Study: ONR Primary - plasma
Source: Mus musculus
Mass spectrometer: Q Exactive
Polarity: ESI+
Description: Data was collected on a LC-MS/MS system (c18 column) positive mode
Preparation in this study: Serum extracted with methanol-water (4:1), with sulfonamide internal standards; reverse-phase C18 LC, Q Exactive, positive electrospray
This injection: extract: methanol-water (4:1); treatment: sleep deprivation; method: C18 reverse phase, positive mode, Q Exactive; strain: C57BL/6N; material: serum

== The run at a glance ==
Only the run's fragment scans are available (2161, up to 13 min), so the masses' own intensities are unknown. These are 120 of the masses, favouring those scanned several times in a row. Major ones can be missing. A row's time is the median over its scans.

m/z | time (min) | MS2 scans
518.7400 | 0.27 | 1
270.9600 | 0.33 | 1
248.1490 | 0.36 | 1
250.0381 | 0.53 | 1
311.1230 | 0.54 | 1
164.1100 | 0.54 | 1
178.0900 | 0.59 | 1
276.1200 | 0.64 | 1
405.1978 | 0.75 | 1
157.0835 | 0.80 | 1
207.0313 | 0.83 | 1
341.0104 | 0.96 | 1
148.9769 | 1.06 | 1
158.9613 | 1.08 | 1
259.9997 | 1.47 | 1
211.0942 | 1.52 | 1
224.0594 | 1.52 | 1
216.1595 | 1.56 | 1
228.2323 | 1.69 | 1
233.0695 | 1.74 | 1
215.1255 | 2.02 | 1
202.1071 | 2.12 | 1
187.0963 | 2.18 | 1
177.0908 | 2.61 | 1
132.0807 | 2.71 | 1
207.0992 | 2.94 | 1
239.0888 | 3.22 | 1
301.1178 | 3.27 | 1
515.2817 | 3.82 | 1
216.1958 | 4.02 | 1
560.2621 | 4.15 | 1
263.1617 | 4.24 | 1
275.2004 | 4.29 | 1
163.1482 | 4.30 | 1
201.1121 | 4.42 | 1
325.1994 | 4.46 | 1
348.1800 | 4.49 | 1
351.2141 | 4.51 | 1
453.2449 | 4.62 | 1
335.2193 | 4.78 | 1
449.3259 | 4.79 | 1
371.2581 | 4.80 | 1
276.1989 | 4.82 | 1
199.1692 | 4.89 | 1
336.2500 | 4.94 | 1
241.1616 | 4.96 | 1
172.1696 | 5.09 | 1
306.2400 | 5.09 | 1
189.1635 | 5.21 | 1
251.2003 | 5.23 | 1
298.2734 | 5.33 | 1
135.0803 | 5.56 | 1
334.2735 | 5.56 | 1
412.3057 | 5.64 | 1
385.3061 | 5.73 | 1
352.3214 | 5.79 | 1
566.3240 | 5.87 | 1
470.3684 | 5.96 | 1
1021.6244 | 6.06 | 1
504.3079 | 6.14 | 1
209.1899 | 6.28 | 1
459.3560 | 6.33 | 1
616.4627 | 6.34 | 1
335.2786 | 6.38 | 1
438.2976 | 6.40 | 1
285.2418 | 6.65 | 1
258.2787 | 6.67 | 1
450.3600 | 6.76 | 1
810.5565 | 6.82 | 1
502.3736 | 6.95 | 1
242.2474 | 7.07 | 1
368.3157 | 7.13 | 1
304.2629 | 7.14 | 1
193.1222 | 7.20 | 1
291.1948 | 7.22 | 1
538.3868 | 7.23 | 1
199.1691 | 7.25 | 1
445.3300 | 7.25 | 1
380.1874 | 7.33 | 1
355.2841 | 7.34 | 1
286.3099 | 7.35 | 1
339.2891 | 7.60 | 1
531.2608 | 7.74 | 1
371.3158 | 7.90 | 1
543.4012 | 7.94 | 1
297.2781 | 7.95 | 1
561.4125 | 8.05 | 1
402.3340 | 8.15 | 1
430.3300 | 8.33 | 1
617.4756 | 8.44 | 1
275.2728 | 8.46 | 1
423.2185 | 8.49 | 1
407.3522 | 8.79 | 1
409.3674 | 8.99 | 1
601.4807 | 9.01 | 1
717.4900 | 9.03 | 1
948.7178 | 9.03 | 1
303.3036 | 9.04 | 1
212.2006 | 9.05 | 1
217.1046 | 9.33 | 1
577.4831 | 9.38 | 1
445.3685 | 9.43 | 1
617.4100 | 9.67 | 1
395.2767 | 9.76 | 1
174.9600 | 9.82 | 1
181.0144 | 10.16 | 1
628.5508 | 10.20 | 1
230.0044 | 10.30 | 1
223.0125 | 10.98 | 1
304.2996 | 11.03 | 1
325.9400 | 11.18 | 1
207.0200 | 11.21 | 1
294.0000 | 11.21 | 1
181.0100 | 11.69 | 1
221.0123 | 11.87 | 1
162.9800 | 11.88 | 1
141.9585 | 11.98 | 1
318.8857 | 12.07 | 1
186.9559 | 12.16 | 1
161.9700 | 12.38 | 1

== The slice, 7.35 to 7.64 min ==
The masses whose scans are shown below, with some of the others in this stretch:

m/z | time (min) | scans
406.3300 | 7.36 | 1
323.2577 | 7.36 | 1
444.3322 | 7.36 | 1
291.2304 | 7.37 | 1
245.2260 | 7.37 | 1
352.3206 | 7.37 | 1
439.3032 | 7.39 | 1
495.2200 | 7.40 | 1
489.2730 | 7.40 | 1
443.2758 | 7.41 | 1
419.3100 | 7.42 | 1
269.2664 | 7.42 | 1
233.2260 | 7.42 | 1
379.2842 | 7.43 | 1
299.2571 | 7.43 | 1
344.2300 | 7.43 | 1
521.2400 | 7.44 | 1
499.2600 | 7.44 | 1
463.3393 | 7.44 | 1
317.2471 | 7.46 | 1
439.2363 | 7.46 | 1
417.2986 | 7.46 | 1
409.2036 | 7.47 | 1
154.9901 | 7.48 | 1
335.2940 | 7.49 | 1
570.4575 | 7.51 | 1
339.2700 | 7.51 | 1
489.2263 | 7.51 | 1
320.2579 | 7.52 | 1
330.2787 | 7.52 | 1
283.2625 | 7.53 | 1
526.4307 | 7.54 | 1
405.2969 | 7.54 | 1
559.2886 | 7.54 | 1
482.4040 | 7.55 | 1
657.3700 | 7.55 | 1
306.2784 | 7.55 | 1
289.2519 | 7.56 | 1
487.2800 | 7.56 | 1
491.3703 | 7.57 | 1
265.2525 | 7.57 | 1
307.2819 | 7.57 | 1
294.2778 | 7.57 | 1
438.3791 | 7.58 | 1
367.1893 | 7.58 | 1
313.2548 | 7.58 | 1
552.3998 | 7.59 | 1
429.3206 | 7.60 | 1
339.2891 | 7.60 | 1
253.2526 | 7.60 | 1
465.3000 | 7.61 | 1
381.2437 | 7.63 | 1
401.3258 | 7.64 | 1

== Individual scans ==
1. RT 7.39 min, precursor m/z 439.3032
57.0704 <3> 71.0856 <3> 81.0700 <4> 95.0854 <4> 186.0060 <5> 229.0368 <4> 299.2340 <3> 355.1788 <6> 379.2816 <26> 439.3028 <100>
C23H44NaO6+; most likely C23H44O6 as [M+Na]+. No structure assigned.
Fragment ions: 57.0704 C4H9+ | 71.0856 C5H11+ | 81.0700 C6H9+ | 95.0854 C7H11+ | 379.2816 C21H40NaO4+ (C2H4O2 lost) | 439.3028 C23H44NaO6+ precursor
Chance of each structure for C23H44O6 [M+Na]+: 2-O-[(3r)-3-(acetyloxy)octadecanoyl]-glycerol, CCCCCCCCCCCCCCCC(CC(=O)OC(CO)CO)OC(C)=O, p=11% | CC(=O)OC(CCCCCCCCCCCCC(C)C)CC(=O)OC(CO)CO, p=9% | other, p=80%

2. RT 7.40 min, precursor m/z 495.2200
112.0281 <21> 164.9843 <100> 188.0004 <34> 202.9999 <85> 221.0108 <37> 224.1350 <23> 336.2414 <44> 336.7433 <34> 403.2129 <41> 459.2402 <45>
No annotation.

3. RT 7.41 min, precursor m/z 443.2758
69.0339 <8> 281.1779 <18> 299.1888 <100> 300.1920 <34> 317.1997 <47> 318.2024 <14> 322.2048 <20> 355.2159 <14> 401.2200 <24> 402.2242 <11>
Low-mass fragments fit 69.0339 C4H5O+.

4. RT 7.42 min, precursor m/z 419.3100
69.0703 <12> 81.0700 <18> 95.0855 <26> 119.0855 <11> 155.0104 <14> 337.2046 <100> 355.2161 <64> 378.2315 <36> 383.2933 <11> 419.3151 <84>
Low-mass fragments fit 119.0855 C9H11+, 95.0855 C7H11+, 81.0700 C6H9+, 69.0703 C5H9+.

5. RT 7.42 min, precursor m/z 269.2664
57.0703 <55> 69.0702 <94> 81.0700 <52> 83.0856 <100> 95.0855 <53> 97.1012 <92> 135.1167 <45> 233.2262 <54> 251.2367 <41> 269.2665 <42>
Composition C17H34NO+; not identified further. What was isolated is the M+1 isotope of that ion.

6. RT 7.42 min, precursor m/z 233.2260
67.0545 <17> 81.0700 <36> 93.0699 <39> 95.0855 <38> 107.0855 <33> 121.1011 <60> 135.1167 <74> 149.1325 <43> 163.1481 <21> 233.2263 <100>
Composition C17H29+; not identified further.
Fragment ions: 67.0545 C5H7+ | 81.0700 C6H9+ | 93.0699 C7H9+ | 95.0855 C7H11+ | 107.0855 C8H11+ | 121.1011 C9H13+ | 135.1167 C10H15+ (C7H14 lost) | 149.1325 C11H17+ (C6H12 lost) | 163.1481 C12H19+ (C5H10 lost) | 233.2263 C17H29+ precursor

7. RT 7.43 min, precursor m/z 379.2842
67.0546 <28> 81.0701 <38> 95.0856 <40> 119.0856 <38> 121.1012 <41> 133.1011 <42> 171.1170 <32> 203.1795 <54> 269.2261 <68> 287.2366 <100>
Composition C23H39O4+; not identified further.
Fragment ions: 67.0546 C5H7+ | 81.0701 C6H9+ | 95.0856 C7H11+ | 119.0856 C9H11+ | 121.1012 C9H13+ | 133.1011 C10H13+ | 171.1170 C13H15+ | 203.1795 C15H23+ | 269.2261 C20H29+ | 287.2366 C20H31O+ (C3H8O3 lost)

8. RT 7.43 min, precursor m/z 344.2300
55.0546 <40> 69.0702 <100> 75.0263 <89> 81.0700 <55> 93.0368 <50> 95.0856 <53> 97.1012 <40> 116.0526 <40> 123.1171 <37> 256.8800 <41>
Low-mass fragments fit 123.1171 C9H15+, 97.1012 C7H13+, 95.0856 C7H11+, 81.0700 C6H9+, 69.0702 C5H9+, 55.0546 C4H7+.

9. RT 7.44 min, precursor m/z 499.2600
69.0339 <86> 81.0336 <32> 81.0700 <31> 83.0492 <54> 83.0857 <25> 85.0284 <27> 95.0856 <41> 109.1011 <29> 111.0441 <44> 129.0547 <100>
Formula candidates: C29H40O5P+, score 0.24. Low-mass fragments fit 129.0547 C6H9O3+, 111.0441 C6H7O2+, 109.1011 C8H13+, 95.0856 C7H11+, 85.0284 C4H5O2+, 83.0857 C6H11+, 83.0492 C5H7O+, 81.0700 C6H9+, 81.0336 C5H5O+, 69.0339 C4H5O+.

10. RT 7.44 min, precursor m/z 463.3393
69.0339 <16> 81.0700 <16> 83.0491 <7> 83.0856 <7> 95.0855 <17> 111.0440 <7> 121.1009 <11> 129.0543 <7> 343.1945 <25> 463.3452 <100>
Low-mass fragments fit 129.0543 C6H9O3+, 121.1009 C9H13+, 111.0440 C6H7O2+, 95.0855 C7H11+, 83.0856 C6H11+, 83.0491 C5H7O+, 81.0700 C6H9+, 69.0339 C4H5O+.

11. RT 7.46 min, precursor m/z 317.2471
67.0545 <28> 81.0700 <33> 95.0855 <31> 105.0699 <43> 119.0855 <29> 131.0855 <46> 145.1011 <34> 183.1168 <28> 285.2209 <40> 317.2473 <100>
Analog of 6-pentadeca-1,3,6,9-tetraenyloxan-2-one (CCCCCC=CCC=CCC=CC=CC1CCCC(=O)O1); mass difference +14.0157, +CH2. 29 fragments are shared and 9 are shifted. Formula C21H32O2, [M+H]+. Probably one more CH2 (methylated form or homolog); the site is not known. The link is tentative.
Fragment ions: 67.0545 C5H7+ | 81.0700 C6H9+ | 95.0855 C7H11+ | 105.0699 C8H9+ | 119.0855 C9H11+ | 131.0855 C10H11+ | 145.1011 C11H13+ | 285.2209 C20H29O+ (CH4O lost) | 317.2473 C21H33O2+ precursor

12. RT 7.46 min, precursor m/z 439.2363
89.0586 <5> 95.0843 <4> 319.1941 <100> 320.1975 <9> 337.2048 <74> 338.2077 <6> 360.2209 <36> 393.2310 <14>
Formula candidates: C21H35N4O4S+, score 0.08. Precursor loses CH2O2 to 393.2310.

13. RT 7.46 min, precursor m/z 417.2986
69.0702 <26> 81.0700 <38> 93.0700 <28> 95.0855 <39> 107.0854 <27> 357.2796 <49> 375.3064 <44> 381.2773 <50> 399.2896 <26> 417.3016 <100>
Composition C26H41O4+; not identified further.
Fragment ions: 69.0702 C5H9+ | 81.0700 C6H9+ | 93.0700 C7H9+ | 95.0855 C7H11+ | 107.0854 C8H11+ | 357.2796 C24H37O2+ (C2H4O2 lost) | 381.2773 C26H37O2+ (2 H2O lost) | 399.2896 C26H39O3+ (H2O lost) | 417.3016 C26H41O4+ precursor
Chance of each structure for C26H42O5 [M+H-H2O]+: C=CCCC=CC=CCCCCCCCCC1CCC(C2CCC(CC(=O)O)OO2)O1, p=12% | other, p=88%

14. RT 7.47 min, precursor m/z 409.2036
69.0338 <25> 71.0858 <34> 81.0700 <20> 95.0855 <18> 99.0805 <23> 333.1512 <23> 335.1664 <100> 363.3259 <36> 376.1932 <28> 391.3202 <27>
Low-mass fragments fit 99.0805 C6H11O+, 95.0855 C7H11+, 81.0700 C6H9+, 71.0858 C5H11+, 69.0338 C4H5O+.

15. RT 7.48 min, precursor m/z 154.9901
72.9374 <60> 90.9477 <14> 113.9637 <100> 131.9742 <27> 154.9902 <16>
Reads as inorganic or metal-containing ion.

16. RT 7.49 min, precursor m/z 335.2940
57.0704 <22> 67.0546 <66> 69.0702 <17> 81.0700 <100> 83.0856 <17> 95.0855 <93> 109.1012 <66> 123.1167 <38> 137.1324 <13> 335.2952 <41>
Composition C22H39O2+; not identified further. Class: Fatty Acyls.
Fragment ions: 57.0704 C4H9+ | 67.0546 C5H7+ | 69.0702 C5H9+ | 81.0700 C6H9+ | 83.0856 C6H11+ | 95.0855 C7H11+ | 109.1012 C8H13+ | 123.1167 C9H15+ | 137.1324 C10H17+ | 335.2952 C22H39O2+ precursor

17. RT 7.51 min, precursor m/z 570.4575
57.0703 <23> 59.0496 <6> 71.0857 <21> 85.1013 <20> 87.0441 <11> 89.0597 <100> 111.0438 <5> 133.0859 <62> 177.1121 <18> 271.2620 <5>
[M+NH4]+ of C29H60O9; a weak lead is CCCCCCCCCCCCCOCCOCCOCCOCCOCCOCCOCCOCCO or something close to it. Class: Organooxygen compounds.
Fragment ions: 57.0703 C4H9+ | 59.0496 C3H7O+ | 71.0857 C5H11+ | 85.1013 C6H13+ | 87.0441 C4H7O2+ | 89.0597 C4H9O2+ | 111.0438 C6H7O2+ | 133.0859 C6H13O3+ | 177.1121 C8H17O4+

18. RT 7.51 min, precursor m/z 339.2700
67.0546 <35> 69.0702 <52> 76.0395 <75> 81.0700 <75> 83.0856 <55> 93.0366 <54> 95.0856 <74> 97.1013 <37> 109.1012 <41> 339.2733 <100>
Low-mass fragments fit 109.1012 C8H13+, 97.1013 C7H13+, 95.0856 C7H11+, 83.0856 C6H11+, 81.0700 C6H9+, 76.0395 C2H6NO2+, 69.0702 C5H9+, 67.0546 C5H7+.

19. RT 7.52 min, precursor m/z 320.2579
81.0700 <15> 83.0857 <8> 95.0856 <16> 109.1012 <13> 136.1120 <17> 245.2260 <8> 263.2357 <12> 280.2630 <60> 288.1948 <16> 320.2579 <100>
Composition C20H34NO2+; not identified further.
Fragment ions: 81.0700 C6H9+ | 83.0857 C6H11+ | 95.0856 C7H11+ | 109.1012 C8H13+ | 136.1120 C9H14N+ | 245.2260 C18H29+ (C2H5NO2 lost) | 320.2579 C20H34NO2+ precursor

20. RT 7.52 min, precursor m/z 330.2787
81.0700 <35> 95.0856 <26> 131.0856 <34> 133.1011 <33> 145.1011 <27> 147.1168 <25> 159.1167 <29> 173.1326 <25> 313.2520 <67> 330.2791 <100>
Composition C22H36NO+; not identified further.
Fragment ions: 81.0700 C6H9+ | 95.0856 C7H11+ | 131.0856 C10H11+ | 133.1011 C10H13+ | 145.1011 C11H13+ | 147.1168 C11H15+ | 159.1167 C12H15+ | 173.1326 C13H17+ | 313.2520 C22H33O+ (NH3 lost) | 330.2791 C22H36NO+ precursor

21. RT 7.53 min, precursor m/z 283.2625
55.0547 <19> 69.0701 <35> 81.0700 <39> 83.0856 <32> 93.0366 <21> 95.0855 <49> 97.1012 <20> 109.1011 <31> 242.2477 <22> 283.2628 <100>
C18H35O2+; most likely C18H34O2 as [M+H]+. No structure assigned.
Fragment ions: 55.0547 C4H7+ | 69.0701 C5H9+ | 81.0700 C6H9+ | 83.0856 C6H11+ | 95.0855 C7H11+ | 97.1012 C7H13+ | 109.1011 C8H13+ | 283.2628 C18H35O2+ precursor

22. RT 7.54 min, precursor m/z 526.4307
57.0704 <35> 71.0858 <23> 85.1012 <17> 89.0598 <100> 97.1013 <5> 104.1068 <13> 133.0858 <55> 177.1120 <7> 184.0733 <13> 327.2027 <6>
[M+NH4]+ of C27H56O8; a weak lead is CCCCCCCCCCCCCOCCOCCOCCOCCOCCOCCOCCO or something close to it. Class: Organooxygen compounds.
Fragment ions: 57.0704 C4H9+ | 71.0858 C5H11+ | 85.1012 C6H13+ | 97.1013 C7H13+

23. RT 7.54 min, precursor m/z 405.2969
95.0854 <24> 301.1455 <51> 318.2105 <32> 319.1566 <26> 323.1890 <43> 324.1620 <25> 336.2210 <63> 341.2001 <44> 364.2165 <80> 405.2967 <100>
Low-mass fragments fit 95.0854 C7H11+.

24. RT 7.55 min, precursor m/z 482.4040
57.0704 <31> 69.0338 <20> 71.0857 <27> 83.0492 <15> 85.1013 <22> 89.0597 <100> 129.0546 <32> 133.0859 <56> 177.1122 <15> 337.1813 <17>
C25H56NO7+; most likely C25H52O7 as [M+NH4]+. No structure assigned. Class: Organooxygen compounds. This scan alone may not settle the call.
Fragment ions: 57.0704 C4H9+ | 69.0338 C4H5O+ | 71.0857 C5H11+ | 83.0492 C5H7O+ | 85.1013 C6H13+ | 129.0546 C6H9O3+
Chance of each structure for C25H52O7 [M+NH4]+: CCCCCCCCCCCCCOCCOCCOCCOCCOCCOCCO, p=43% | other, p=57%

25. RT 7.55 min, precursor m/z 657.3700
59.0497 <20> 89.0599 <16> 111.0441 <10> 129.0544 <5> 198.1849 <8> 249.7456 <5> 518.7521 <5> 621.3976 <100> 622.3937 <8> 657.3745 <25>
Low-mass fragments fit 111.0441 C6H7O2+, 89.0599 C4H9O2+, 59.0497 C3H7O+.

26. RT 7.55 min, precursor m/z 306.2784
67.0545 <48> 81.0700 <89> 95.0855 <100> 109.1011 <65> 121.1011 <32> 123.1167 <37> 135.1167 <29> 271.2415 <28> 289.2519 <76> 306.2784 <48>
Composition C20H36NO+; not identified further.
Fragment ions: 67.0545 C5H7+ | 81.0700 C6H9+ | 95.0855 C7H11+ | 109.1011 C8H13+ | 121.1011 C9H13+ | 123.1167 C9H15+ | 135.1167 C10H15+ | 271.2415 C20H31+ (H2O + NH3 lost) | 289.2519 C20H33O+ (NH3 lost) | 306.2784 C20H36NO+ precursor

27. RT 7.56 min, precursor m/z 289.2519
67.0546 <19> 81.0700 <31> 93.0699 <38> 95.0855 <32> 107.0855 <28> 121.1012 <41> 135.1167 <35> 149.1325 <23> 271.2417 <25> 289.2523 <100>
Composition C20H33O+; not identified further. Class: Fatty Acyls.
Fragment ions: 67.0546 C5H7+ | 81.0700 C6H9+ | 93.0699 C7H9+ | 95.0855 C7H11+ | 107.0855 C8H11+ | 121.1012 C9H13+ | 135.1167 C10H15+ | 149.1325 C11H17+ | 271.2417 C20H31+ (H2O lost) | 289.2523 C20H33O+ precursor

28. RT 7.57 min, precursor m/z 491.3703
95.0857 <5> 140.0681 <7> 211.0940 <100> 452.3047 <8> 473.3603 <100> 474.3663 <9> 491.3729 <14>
Formula candidates: C28H52NaO5+, score 0.67. If right, neutral C28H52O5, [M+Na]+. If C28H52NaO5+: fragment formulas: 473.3603 C28H50NaO4+, 211.0940 C9H16NaO4+, 95.0857 C7H11+. Precursor loses H2O to 473.3603.

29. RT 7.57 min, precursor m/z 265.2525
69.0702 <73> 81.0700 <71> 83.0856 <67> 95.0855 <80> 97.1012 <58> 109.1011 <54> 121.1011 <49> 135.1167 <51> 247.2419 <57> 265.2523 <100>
Comes out with scan 21, and the two masses fit one molecule, C18H34O2, as [M+H]+ there and [M+H-H2O]+ here. So this ion is probably C18H33O+.
Fragment ions: 69.0702 C5H9+ | 81.0700 C6H9+ | 83.0856 C6H11+ | 95.0855 C7H11+ | 97.1012 C7H13+ | 109.1011 C8H13+ | 121.1011 C9H13+ | 135.1167 C10H15+ | 247.2419 C18H31+ (H2O lost) | 265.2523 C18H33O+ precursor

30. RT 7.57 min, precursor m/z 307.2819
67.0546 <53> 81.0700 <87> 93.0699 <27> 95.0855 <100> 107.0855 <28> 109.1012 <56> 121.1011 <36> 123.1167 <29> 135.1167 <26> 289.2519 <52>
Best ion formula, uncertain: C20H36NO+. What was isolated is the M+1 isotope of that ion.

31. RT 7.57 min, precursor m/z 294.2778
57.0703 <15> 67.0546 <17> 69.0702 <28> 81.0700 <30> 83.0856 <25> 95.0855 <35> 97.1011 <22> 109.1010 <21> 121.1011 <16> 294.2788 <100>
Formula candidates: C19H36NO+, score 0.42. Low-mass fragments fit 121.1011 C9H13+, 109.1010 C8H13+, 97.1011 C7H13+, 95.0855 C7H11+, 83.0856 C6H11+, 81.0700 C6H9+, 69.0702 C5H9+, 67.0546 C5H7+, 57.0703 C4H9+.

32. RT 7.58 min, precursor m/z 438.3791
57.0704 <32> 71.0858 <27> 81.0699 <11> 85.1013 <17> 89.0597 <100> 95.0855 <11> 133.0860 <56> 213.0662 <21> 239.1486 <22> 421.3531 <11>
C23H52NO6+; most likely C23H48O6 as [M+NH4]+. No structure assigned.
Fragment ions: 57.0704 C4H9+ | 71.0858 C5H11+ | 81.0699 C6H9+ | 85.1013 C6H13+ | 95.0855 C7H11+ | 239.1486 C10H23O6+ | 421.3531 C23H49O6+ (NH3 lost)

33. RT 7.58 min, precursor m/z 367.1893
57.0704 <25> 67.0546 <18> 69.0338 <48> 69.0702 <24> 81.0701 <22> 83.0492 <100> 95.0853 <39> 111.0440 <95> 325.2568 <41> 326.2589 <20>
Formula candidates: C23H27O4+, score 0.41. Low-mass fragments fit 111.0440 C6H7O2+, 95.0853 C7H11+, 83.0492 C5H7O+, 81.0701 C6H9+, 69.0702 C5H9+, 69.0338 C4H5O+, 67.0546 C5H7+, 57.0704 C4H9+.

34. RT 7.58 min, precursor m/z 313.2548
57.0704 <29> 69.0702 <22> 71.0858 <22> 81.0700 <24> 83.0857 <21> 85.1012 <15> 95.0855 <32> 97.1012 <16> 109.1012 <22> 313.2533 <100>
Low-mass fragments fit 109.1012 C8H13+, 97.1012 C7H13+, 95.0855 C7H11+, 85.1012 C6H13+, 83.0857 C6H11+, 81.0700 C6H9+, 71.0858 C5H11+, 69.0702 C5H9+, 57.0704 C4H9+.

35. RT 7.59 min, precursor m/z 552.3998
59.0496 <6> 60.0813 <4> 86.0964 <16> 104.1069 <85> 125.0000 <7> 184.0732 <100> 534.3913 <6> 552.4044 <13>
LPC 20:0, C28H58NO7P, [M+H]+; lysophosphatidylcholine by its class-specific fragments.
Fragment ions: 59.0496 C3H7O+ | 60.0813 C3H10N+ | 86.0964 C5H12N+ | 104.1069 C5H14NO+ | 125.0000 C2H6O4P+ | 184.0732 C5H15NO4P+ | 534.3913 C28H57NO6P+ (H2O lost) | 552.4044 C28H59NO7P+ precursor

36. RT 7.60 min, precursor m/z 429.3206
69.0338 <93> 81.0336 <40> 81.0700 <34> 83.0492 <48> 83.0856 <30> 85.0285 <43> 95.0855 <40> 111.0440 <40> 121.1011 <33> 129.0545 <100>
[M+H]+ of C24H44O6; a weak lead is Sorbitan monooleate, CCCCCCCCC=CCCCCCCCC(=O)OCC(O)C1OCC(O)C1O or something close to it. Class: Fatty Acyls.
Fragment ions: 69.0338 C4H5O+ | 81.0336 C5H5O+ | 81.0700 C6H9+ | 83.0492 C5H7O+ | 83.0856 C6H11+ | 85.0285 C4H5O2+ | 95.0855 C7H11+ | 111.0440 C6H7O2+ | 121.1011 C9H13+ | 129.0545 C6H9O3+
Chance of each structure for C24H44O6 [M+H]+: Sorbitan monooleate, CCCCCCCCC=CCCCCCCCC(=O)OCC(O)C1OCC(O)C1O, p=50% | CCCCCCCCC=CCCCCCCCC(=O)OC(CO)C1OCC(O)C1O, p=5% | other, p=45%

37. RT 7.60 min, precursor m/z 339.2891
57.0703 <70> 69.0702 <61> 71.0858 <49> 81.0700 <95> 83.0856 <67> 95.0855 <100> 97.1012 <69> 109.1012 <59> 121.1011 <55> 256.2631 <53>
C21H39O3+; most likely C21H40O4 as [M+H-H2O]+. No structure assigned. Class: Glycerolipids.
Fragment ions: 57.0703 C4H9+ | 69.0702 C5H9+ | 71.0858 C5H11+ | 81.0700 C6H9+ | 83.0856 C6H11+ | 95.0855 C7H11+ | 97.1012 C7H13+ | 109.1012 C8H13+ | 121.1011 C9H13+

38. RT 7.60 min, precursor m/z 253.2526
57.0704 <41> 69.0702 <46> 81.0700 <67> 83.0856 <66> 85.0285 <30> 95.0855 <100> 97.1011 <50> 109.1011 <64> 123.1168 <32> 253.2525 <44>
Composition C17H33O+; not identified further.
Fragment ions: 57.0704 C4H9+ | 69.0702 C5H9+ | 81.0700 C6H9+ | 83.0856 C6H11+ | 95.0855 C7H11+ | 97.1011 C7H13+ | 109.1011 C8H13+ | 123.1168 C9H15+ | 253.2525 C17H33O+ precursor

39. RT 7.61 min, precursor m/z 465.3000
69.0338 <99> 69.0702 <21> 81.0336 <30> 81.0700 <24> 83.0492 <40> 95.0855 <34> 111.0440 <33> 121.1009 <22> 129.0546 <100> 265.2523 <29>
Level 4: C30H41O4+.
Fragment ions: 69.0338 C4H5O+ | 69.0702 C5H9+ | 81.0336 C5H5O+ | 81.0700 C6H9+ | 83.0492 C5H7O+ | 95.0855 C7H11+ | 111.0440 C6H7O2+ | 121.1009 C9H13+ | 129.0546 C6H9O3+ | 265.2523 C18H33O+

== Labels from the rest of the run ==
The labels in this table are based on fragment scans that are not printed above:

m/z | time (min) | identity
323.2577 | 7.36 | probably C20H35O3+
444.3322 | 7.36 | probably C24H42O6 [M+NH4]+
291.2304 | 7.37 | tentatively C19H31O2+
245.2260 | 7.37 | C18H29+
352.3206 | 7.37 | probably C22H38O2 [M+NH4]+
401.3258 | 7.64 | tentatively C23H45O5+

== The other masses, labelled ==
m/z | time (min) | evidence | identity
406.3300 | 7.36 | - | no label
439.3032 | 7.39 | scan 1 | probably C23H44O6 [M+Na]+
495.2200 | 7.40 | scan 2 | no label
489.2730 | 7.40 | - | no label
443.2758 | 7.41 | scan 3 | no label
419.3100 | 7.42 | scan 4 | no label
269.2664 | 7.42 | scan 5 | perhaps an isotope peak of C17H34NO+
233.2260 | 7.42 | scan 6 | C17H29+
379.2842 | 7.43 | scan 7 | C23H39O4+
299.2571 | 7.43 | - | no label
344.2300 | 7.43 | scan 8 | no label
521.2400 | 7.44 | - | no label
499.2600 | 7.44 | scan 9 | no label
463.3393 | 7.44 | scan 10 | no label
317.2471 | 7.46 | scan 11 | probably C21H32O2 [M+H]+
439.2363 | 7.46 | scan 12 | no label
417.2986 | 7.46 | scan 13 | C26H41O4+
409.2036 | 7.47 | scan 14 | no label
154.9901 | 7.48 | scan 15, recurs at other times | probably an inorganic or metal-containing ion (perhaps background, or a peak's tail)
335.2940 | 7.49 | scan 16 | C22H39O2+
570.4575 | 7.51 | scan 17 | tentatively CCCCCCCCCCCCCOCCOCCOCCOCCOCCOCCOCCOCCO or an isomer, C29H60O9 [M+NH4]+, usually a lab contaminant
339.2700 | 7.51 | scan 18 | no label
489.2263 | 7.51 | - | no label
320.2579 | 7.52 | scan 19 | C20H34NO2+
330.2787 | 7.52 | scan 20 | C22H36NO+
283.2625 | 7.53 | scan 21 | probably C18H34O2 [M+H]+
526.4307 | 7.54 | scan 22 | tentatively CCCCCCCCCCCCCOCCOCCOCCOCCOCCOCCOCCO or an isomer, C27H56O8 [M+NH4]+, usually a lab contaminant
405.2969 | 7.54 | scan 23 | no label
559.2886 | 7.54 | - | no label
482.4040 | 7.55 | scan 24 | probably C25H52O7 [M+NH4]+
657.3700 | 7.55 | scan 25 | no label
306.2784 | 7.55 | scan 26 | C20H36NO+
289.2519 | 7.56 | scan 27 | C20H33O+
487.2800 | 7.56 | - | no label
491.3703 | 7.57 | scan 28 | no label
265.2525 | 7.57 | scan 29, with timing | probably [M+H-H2O]+ of the molecule that gives 283.2625 (C18H34O2)
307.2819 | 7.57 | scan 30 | perhaps an isotope peak of C20H36NO+
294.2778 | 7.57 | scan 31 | no label
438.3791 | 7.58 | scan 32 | probably C23H48O6 [M+NH4]+
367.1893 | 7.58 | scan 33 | no label
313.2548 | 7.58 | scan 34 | no label
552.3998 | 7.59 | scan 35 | LPC 20:0, C28H58NO7P [M+H]+
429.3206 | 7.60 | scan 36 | tentatively Sorbitan monooleate or an isomer, C24H44O6 [M+H]+, usually a lab contaminant
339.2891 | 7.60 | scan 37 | probably C21H40O4 [M+H-H2O]+
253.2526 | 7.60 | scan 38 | C17H33O+
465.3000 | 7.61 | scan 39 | C30H41O4+
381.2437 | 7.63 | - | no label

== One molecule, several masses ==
- At 7.53 min, 2 masses probably come from one molecule, C18H34O2: 283.2625 [M+H]+ and 265.2525 [M+H-H2O]+.